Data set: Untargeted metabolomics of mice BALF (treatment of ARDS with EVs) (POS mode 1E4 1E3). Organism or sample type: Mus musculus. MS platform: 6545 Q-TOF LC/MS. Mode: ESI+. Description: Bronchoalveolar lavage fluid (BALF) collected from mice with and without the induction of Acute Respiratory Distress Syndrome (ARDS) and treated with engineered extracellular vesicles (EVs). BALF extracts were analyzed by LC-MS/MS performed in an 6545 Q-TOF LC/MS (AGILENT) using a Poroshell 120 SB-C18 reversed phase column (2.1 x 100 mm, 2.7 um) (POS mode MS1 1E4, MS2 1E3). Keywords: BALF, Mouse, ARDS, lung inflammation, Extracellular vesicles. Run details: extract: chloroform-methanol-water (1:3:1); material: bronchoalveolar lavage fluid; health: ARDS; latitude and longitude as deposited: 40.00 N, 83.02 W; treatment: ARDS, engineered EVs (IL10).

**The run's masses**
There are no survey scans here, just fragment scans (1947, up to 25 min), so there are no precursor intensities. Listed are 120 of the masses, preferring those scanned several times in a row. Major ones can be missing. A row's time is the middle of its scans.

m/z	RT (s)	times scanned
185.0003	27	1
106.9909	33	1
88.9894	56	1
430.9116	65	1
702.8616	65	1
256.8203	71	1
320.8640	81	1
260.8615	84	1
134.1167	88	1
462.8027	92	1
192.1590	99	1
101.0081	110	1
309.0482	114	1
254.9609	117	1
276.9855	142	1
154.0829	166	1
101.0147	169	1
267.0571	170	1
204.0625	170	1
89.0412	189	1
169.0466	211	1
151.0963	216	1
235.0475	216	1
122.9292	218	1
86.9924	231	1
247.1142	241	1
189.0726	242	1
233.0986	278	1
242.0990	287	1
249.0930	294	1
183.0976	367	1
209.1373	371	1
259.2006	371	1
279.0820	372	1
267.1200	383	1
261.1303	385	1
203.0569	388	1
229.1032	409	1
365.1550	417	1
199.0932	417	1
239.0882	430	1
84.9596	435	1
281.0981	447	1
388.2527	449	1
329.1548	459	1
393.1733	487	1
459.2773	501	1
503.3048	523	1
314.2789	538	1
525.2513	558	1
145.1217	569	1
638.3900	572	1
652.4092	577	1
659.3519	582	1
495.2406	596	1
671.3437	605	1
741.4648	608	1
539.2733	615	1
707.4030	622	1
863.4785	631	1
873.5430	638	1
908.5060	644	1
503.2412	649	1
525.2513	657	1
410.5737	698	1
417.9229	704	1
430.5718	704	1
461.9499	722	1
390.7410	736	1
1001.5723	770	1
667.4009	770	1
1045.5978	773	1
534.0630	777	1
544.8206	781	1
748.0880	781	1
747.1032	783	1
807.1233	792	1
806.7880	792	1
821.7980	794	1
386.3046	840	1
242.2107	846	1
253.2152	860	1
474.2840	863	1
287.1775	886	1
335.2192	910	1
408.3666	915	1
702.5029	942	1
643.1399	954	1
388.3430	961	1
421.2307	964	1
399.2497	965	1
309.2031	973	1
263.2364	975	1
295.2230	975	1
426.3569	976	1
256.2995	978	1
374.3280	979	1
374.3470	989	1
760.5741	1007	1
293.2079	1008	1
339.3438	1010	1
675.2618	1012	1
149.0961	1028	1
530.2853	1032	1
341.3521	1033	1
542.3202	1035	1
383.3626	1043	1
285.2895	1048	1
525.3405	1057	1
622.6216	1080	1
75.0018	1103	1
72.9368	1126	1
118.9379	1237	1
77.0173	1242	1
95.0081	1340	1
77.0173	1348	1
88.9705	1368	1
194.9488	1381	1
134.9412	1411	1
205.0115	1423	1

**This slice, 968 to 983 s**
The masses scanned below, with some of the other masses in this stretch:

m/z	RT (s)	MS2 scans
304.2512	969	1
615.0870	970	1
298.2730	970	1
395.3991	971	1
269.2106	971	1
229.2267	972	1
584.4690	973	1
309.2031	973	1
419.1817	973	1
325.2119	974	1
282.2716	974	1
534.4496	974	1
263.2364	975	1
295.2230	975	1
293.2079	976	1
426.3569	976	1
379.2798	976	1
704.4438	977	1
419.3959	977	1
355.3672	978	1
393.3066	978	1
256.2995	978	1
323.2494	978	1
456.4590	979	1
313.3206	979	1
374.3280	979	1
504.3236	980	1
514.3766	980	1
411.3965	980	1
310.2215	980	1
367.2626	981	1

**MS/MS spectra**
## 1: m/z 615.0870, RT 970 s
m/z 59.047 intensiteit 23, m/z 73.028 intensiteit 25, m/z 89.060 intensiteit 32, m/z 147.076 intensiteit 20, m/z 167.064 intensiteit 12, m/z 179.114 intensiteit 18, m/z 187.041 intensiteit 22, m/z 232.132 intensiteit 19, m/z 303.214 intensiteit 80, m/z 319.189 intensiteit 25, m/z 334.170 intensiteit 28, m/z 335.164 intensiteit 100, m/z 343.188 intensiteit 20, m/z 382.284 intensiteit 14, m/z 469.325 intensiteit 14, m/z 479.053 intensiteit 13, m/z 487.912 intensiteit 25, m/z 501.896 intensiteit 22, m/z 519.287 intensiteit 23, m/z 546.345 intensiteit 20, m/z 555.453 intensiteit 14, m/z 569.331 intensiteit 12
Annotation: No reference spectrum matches. No formula scored well.

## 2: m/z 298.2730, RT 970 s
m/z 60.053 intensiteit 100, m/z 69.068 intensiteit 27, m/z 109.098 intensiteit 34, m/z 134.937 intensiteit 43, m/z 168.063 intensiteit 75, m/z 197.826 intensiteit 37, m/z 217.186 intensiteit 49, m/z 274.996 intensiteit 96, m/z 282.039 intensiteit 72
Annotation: Composition C18H36NO2+; not identified further. Some main peaks are unassigned, so the spectrum may be mixed.

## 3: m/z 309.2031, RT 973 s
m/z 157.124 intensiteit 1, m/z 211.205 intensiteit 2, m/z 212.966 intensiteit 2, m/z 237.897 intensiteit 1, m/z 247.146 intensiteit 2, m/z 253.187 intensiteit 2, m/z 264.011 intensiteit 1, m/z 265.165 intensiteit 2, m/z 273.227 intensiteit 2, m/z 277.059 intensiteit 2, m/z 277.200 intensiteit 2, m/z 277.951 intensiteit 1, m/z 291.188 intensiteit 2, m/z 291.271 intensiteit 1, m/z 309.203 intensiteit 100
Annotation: Tentative composition C16H30NaO4+. Another ion of the same compound would help confirm this.

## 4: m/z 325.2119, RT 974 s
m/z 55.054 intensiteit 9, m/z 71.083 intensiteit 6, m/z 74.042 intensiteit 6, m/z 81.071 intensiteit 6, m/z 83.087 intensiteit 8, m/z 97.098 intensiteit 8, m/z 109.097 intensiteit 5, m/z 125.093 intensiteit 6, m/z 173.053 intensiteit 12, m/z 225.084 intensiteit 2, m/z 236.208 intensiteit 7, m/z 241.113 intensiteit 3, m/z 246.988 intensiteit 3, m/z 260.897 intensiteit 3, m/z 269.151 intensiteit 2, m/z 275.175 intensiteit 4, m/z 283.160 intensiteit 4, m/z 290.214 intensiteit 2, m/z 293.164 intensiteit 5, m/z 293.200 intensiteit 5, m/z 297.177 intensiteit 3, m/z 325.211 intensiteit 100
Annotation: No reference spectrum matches. No formula scored well.

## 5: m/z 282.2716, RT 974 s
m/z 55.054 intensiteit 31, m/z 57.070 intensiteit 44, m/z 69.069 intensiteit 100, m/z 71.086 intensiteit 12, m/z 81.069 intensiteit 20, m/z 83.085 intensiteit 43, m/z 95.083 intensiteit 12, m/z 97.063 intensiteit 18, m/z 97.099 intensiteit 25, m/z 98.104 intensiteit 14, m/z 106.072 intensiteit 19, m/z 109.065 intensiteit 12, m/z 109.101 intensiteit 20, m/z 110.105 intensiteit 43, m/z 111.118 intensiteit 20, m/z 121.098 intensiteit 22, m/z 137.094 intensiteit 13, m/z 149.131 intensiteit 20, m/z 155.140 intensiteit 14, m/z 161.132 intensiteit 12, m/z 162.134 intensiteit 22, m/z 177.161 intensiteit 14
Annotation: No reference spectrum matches. No formula scored well.

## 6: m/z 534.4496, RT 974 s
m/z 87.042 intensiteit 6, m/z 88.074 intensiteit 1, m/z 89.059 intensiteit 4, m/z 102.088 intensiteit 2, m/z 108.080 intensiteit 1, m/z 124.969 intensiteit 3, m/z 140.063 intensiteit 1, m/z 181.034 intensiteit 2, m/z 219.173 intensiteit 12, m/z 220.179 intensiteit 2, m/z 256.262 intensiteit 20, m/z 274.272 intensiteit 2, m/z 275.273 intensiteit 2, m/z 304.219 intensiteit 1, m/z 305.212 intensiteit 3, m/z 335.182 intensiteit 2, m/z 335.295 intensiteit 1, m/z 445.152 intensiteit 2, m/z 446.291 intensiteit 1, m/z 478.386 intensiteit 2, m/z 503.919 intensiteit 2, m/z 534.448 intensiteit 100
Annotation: Tentative composition C33H60NO4+. Estimated probability 0.62.
Assigned peaks: 534.448: precursor | 478.386: C29H52NO4+ loss of C4H8 | 275.273: C20H35+ | 274.272: C16H36NO2+ | 256.262: C16H34NO+ | 219.173: C15H23O+ | 108.080: C7H10N+ | 88.074: C4H10NO+

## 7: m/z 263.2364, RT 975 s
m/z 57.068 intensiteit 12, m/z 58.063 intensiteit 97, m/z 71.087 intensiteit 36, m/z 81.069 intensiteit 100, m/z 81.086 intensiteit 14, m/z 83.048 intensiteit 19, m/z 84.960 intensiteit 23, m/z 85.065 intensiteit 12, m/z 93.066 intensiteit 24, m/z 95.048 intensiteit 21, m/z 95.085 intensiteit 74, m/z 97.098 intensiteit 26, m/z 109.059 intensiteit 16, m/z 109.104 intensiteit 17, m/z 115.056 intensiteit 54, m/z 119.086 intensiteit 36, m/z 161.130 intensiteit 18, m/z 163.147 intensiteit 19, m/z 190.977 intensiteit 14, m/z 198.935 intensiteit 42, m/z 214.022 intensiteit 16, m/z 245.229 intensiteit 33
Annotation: Composition C18H31O+; not identified further.

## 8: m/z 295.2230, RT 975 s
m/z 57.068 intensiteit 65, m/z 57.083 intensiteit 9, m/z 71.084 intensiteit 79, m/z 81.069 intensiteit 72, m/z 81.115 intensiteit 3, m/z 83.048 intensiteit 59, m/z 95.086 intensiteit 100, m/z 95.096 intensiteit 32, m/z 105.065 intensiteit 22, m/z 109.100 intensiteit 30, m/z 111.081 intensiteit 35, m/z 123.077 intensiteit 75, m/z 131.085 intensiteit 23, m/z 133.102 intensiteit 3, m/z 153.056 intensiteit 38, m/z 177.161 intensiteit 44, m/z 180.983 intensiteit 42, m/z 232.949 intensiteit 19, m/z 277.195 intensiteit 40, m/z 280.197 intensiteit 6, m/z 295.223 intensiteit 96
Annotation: Tentative composition C16H32NaO3+. Another ion of the same compound would help confirm this. Estimated probability 0.54.
Assigned peaks: 295.223: precursor | 123.077: C6H12NaO+ loss of C10H20O2 | 109.100: C8H13+ | 95.086: C7H11+ | 83.048: C5H7O+ | 81.069: C6H9+ | 71.084: C5H11+

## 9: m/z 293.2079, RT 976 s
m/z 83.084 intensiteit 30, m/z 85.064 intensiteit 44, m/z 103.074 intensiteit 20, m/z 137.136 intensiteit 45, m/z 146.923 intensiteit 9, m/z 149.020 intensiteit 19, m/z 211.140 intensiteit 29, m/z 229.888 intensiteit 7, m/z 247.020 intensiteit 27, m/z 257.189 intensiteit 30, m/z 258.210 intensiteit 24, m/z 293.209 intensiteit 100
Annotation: Tentative composition C16H30NaO3+. Another ion of the same compound would help confirm this.

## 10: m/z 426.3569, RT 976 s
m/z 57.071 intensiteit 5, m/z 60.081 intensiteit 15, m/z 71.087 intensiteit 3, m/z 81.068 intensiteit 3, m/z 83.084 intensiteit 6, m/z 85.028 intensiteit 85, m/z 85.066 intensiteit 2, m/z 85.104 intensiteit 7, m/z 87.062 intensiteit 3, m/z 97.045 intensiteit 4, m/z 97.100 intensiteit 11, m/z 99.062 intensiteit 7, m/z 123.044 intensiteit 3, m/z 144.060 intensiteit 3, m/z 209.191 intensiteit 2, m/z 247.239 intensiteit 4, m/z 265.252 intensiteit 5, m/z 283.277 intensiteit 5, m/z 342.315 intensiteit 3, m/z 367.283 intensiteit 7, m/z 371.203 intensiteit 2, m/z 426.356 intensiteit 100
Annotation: Level 3: CAR 18:1 | C25H47NO4 | [M+H]+. Double-bond position and branching are not determined.
Assigned peaks: 426.356: precursor | 367.283: C22H39O4+ loss of C3H9N | 265.252: C18H33O+ loss of C7H15NO3 | 247.239: C18H31+ loss of C7H17NO4 | 97.100: C7H13+ | 85.028: C4H5O2+ | 83.084: C6H11+ | 60.081: C3H10N+ | 57.071: C4H9+

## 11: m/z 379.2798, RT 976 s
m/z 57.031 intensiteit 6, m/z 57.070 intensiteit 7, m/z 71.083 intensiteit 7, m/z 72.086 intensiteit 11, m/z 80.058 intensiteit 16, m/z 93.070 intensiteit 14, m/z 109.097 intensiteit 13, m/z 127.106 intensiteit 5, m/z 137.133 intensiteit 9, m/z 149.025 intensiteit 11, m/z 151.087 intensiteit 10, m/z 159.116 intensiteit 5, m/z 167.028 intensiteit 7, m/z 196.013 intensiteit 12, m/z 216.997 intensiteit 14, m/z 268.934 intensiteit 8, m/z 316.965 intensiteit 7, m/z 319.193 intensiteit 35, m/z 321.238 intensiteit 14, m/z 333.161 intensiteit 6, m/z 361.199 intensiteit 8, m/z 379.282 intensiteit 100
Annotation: Tentative composition C21H40NaO4+. Another ion of the same compound would help confirm this.

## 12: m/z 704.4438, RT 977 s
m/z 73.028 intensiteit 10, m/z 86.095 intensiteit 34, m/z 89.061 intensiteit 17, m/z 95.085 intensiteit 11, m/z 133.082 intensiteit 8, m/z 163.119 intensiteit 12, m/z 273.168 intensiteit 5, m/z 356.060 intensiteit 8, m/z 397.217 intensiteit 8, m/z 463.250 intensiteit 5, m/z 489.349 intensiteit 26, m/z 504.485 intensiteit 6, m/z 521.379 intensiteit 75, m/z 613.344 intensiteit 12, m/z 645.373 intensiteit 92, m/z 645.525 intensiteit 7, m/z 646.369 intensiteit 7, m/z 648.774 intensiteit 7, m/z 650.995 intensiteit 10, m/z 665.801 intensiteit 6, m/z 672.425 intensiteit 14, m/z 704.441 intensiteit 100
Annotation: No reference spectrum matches. No formula scored well.

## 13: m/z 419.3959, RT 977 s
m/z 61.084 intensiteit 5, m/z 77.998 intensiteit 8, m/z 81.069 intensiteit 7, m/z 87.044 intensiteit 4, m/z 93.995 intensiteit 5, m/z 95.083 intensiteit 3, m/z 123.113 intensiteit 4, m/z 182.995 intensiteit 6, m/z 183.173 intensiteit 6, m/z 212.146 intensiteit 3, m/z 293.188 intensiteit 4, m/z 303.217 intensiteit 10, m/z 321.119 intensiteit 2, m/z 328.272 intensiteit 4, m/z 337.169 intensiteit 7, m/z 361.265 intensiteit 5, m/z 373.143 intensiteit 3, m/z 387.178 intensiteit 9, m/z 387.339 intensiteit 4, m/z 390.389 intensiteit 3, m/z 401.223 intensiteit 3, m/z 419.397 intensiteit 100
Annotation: Composition C25H52N2NaO+; not identified further. Another ion of the same compound would help confirm this.

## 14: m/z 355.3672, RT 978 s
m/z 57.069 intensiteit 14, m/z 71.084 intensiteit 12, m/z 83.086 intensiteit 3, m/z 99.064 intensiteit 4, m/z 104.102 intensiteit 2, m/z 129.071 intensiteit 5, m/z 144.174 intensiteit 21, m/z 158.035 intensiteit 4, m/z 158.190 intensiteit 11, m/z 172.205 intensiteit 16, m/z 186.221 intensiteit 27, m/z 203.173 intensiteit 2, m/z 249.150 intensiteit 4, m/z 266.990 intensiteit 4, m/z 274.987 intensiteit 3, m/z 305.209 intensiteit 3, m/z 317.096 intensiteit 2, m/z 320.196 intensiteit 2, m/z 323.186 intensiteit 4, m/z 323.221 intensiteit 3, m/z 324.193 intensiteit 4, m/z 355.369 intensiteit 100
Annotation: Likely formula C22H46N2O ([M+H]+, ion C22H47N2O+). Estimated probability 0.77.
Assigned peaks: 355.369: precursor | 186.221: C12H28N+ loss of C10H19NO | 172.205: C11H26N+ loss of C11H21NO | 158.190: C10H24N+ loss of C12H23NO | 144.174: C9H22N+ | 57.069: C4H9+

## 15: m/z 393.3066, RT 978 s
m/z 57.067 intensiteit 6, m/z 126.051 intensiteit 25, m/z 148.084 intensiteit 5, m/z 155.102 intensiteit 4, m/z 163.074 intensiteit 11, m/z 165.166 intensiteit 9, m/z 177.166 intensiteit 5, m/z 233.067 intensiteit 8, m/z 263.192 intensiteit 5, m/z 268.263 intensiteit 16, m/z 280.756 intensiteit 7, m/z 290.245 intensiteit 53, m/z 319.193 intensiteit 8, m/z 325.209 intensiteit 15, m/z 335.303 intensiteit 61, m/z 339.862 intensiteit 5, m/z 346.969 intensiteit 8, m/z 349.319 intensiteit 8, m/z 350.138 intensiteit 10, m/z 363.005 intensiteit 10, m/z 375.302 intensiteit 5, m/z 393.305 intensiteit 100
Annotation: Tentatively Myristamidopropyl betaine, CCCCCCCCCCCCCC(=O)NCCC[N+](C)(C)CC(=O)[O-] or a related isomer (C21H42N2O3, [M+Na]+). Estimated probability 0.69. Likely class: Carboxylic acids and derivatives. This scan alone may not settle the call.
Assigned peaks: 393.305: precursor | 349.319: C20H42N2NaO+ loss of CO2 | 268.263: C17H34NO+ loss of C4H8NNaO2 | 163.074: C10H11O2+ | 126.051: C4H9NNaO2+

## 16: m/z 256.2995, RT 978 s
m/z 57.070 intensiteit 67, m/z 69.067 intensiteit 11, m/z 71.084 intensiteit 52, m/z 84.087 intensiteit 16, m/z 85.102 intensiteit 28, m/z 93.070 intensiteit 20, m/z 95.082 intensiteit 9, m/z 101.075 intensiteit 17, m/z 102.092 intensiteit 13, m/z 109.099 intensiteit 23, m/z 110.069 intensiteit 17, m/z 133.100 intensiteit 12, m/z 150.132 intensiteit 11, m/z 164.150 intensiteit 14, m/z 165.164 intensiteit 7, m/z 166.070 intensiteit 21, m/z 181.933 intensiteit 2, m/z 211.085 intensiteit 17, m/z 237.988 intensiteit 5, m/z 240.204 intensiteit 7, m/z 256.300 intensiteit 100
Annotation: Composition C17H38N+; not identified further.

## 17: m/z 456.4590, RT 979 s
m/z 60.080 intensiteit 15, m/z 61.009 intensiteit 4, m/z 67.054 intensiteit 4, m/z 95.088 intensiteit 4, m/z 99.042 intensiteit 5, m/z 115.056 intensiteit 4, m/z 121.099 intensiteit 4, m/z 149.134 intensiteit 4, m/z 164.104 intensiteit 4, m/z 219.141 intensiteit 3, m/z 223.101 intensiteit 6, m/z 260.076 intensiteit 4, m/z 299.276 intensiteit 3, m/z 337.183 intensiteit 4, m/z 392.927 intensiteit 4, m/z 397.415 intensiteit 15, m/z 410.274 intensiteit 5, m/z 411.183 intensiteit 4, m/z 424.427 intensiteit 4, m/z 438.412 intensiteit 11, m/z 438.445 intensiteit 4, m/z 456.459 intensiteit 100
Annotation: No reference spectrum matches. No formula scored well.

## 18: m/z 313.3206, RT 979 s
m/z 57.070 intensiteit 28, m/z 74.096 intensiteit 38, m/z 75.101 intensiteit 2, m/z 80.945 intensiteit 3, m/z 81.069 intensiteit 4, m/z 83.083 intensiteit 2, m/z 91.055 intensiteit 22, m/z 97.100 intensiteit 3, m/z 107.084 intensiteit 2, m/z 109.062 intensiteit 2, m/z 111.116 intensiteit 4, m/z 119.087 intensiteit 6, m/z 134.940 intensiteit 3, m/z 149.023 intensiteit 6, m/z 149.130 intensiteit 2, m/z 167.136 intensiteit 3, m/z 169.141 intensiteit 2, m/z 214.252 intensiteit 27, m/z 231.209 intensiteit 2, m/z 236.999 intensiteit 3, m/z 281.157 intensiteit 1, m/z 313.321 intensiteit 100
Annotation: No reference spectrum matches. Tentative formulas, best first: C19H41N2O+, score 0.55. If right, neutral C19H40N2O, [M+H]+. Under C19H41N2O+: assigned ions: 214.252 C14H32N+, 111.116 C8H15+, 97.100 C7H13+, 81.069 C6H9+, 74.096 C4H12N+, 57.070 C4H9+.

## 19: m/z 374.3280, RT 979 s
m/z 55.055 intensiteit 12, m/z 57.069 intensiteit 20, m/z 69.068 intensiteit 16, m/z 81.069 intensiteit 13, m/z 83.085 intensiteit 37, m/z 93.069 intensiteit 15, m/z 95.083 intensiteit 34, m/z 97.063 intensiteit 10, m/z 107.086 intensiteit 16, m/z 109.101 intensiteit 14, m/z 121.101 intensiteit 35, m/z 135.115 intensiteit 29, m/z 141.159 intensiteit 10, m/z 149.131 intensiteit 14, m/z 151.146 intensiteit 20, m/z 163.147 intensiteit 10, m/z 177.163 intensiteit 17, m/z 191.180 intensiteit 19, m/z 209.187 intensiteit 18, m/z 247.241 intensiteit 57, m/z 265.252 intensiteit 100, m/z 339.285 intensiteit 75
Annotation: A weak lead: MG 18:1, C21H40O4, [M+NH4]+. Estimated probability 0.50.
Assigned peaks: 265.252: C18H33O+ | 247.241: C18H31+ | 177.163: C13H21+ | 163.147: C12H19+ | 121.101: C9H13+ | 109.101: C8H13+ | 107.086: C8H11+ | 93.069: C7H9+ | 83.085: C6H11+ | 81.069: C6H9+ | 57.069: C4H9+ | 55.055: C4H7+

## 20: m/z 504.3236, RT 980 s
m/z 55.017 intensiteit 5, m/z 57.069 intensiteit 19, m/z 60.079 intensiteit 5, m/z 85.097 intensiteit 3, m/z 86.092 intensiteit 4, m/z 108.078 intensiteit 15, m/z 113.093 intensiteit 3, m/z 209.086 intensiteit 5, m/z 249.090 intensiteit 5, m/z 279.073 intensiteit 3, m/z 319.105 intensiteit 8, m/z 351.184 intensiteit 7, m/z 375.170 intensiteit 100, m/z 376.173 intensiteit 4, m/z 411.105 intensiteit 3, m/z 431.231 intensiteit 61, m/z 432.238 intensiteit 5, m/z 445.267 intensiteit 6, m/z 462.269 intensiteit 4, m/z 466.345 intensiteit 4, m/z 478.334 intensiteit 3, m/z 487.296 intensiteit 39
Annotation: Likely formula C29H43O4P ([M+NH4]+, ion C29H47NO4P+). Estimated probability 0.72.
Assigned peaks: 487.296: C29H44O4P+ loss of NH3 | 431.231: C25H36O4P+ loss of C4H11N | 375.170: C21H28O4P+ loss of C8H19N | 57.069: C4H9+
Candidates for C29H43O4P [M+NH4]+, with the chance of each: CC(C)(C)c1cc2c(c(C(C)(C)C)c1)OP(=O)(O)Oc1c(cc(C(C)(C)C)cc1C(C)(C)C)C2 (0.24) | COP1(=O)Oc2c(cc(C(C)(C)C)cc2C(C)(C)C)-c2cc(C(C)(C)C)cc(C(C)(C)C)c2O1 (0.20) | not listed (0.56)

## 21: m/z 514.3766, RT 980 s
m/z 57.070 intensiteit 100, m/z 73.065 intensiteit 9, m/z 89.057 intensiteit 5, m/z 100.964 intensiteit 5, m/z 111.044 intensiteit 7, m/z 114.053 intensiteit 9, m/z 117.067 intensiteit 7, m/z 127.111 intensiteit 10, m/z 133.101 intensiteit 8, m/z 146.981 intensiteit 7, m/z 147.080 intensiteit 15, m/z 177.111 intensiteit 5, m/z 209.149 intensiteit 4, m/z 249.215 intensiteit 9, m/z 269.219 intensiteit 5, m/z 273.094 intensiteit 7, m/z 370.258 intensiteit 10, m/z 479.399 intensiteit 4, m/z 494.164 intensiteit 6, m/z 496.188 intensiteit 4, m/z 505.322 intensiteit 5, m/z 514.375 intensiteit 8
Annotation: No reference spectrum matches. No formula scored well.

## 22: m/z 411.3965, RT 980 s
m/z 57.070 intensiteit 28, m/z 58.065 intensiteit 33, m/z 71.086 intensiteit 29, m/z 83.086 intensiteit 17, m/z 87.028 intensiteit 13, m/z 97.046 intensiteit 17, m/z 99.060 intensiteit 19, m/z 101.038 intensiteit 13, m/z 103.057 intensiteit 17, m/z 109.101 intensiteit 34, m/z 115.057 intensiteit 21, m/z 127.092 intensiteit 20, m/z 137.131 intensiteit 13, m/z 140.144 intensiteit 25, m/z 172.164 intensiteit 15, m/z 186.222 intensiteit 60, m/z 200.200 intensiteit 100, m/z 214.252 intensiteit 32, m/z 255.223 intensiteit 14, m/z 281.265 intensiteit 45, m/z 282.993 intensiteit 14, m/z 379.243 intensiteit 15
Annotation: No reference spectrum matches. No formula scored well.

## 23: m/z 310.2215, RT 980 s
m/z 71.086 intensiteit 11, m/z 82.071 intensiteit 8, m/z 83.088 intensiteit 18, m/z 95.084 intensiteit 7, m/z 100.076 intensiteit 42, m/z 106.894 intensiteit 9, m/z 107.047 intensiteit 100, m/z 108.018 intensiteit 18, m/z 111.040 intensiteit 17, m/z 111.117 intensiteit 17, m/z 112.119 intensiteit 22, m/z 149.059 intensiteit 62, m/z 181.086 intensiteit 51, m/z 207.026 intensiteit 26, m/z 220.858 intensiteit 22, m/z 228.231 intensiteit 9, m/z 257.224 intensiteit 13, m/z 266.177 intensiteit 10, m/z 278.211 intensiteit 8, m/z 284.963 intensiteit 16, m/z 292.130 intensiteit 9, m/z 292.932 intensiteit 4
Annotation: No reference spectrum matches. No formula scored well.

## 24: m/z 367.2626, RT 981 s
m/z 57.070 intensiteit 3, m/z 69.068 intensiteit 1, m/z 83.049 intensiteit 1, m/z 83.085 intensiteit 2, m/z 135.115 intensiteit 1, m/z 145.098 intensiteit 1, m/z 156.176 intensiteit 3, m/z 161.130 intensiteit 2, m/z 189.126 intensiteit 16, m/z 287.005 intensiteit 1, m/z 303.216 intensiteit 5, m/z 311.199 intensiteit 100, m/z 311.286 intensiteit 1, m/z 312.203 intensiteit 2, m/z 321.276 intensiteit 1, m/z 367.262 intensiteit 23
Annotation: Tentative composition C25H35O2+. Estimated probability 0.79.
Assigned peaks: 367.262: precursor | 311.199: C21H27O2+ loss of C4H8 | 189.126: C13H17O+ loss of C12H18O

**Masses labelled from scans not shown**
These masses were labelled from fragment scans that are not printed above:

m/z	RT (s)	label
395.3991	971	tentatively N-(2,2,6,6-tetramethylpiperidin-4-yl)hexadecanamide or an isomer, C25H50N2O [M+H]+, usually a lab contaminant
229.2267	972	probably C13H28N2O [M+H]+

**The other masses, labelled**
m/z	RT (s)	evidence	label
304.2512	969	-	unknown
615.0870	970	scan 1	unknown
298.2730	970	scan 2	probably C18H36NO2+ (the spectrum may be mixed)
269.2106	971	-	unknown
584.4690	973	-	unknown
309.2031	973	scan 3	tentatively C16H30NaO4+
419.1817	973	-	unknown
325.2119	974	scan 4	unknown
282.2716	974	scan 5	unknown
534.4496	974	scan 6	tentatively C33H60NO4+
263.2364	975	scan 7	probably C18H31O+
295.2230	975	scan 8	tentatively C16H32NaO3+
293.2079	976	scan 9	tentatively C16H30NaO3+
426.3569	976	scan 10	CAR 18:1, C25H47NO4 [M+H]+
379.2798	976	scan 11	tentatively C21H40NaO4+
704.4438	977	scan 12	unknown
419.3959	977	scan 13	probably C25H52N2NaO+
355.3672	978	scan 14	probably C22H46N2O [M+H]+
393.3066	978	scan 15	tentatively Myristamidopropyl betaine or an isomer, C21H42N2O3 [M+Na]+, usually a lab contaminant
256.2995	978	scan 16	probably C17H38N+
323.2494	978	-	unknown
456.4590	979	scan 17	unknown
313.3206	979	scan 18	unknown
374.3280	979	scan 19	tentatively MG 18:1, C21H40O4 [M+NH4]+
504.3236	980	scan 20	probably C29H43O4P [M+NH4]+
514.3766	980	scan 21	unknown
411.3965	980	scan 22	unknown
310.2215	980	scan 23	unknown
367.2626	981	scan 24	tentatively C25H35O2+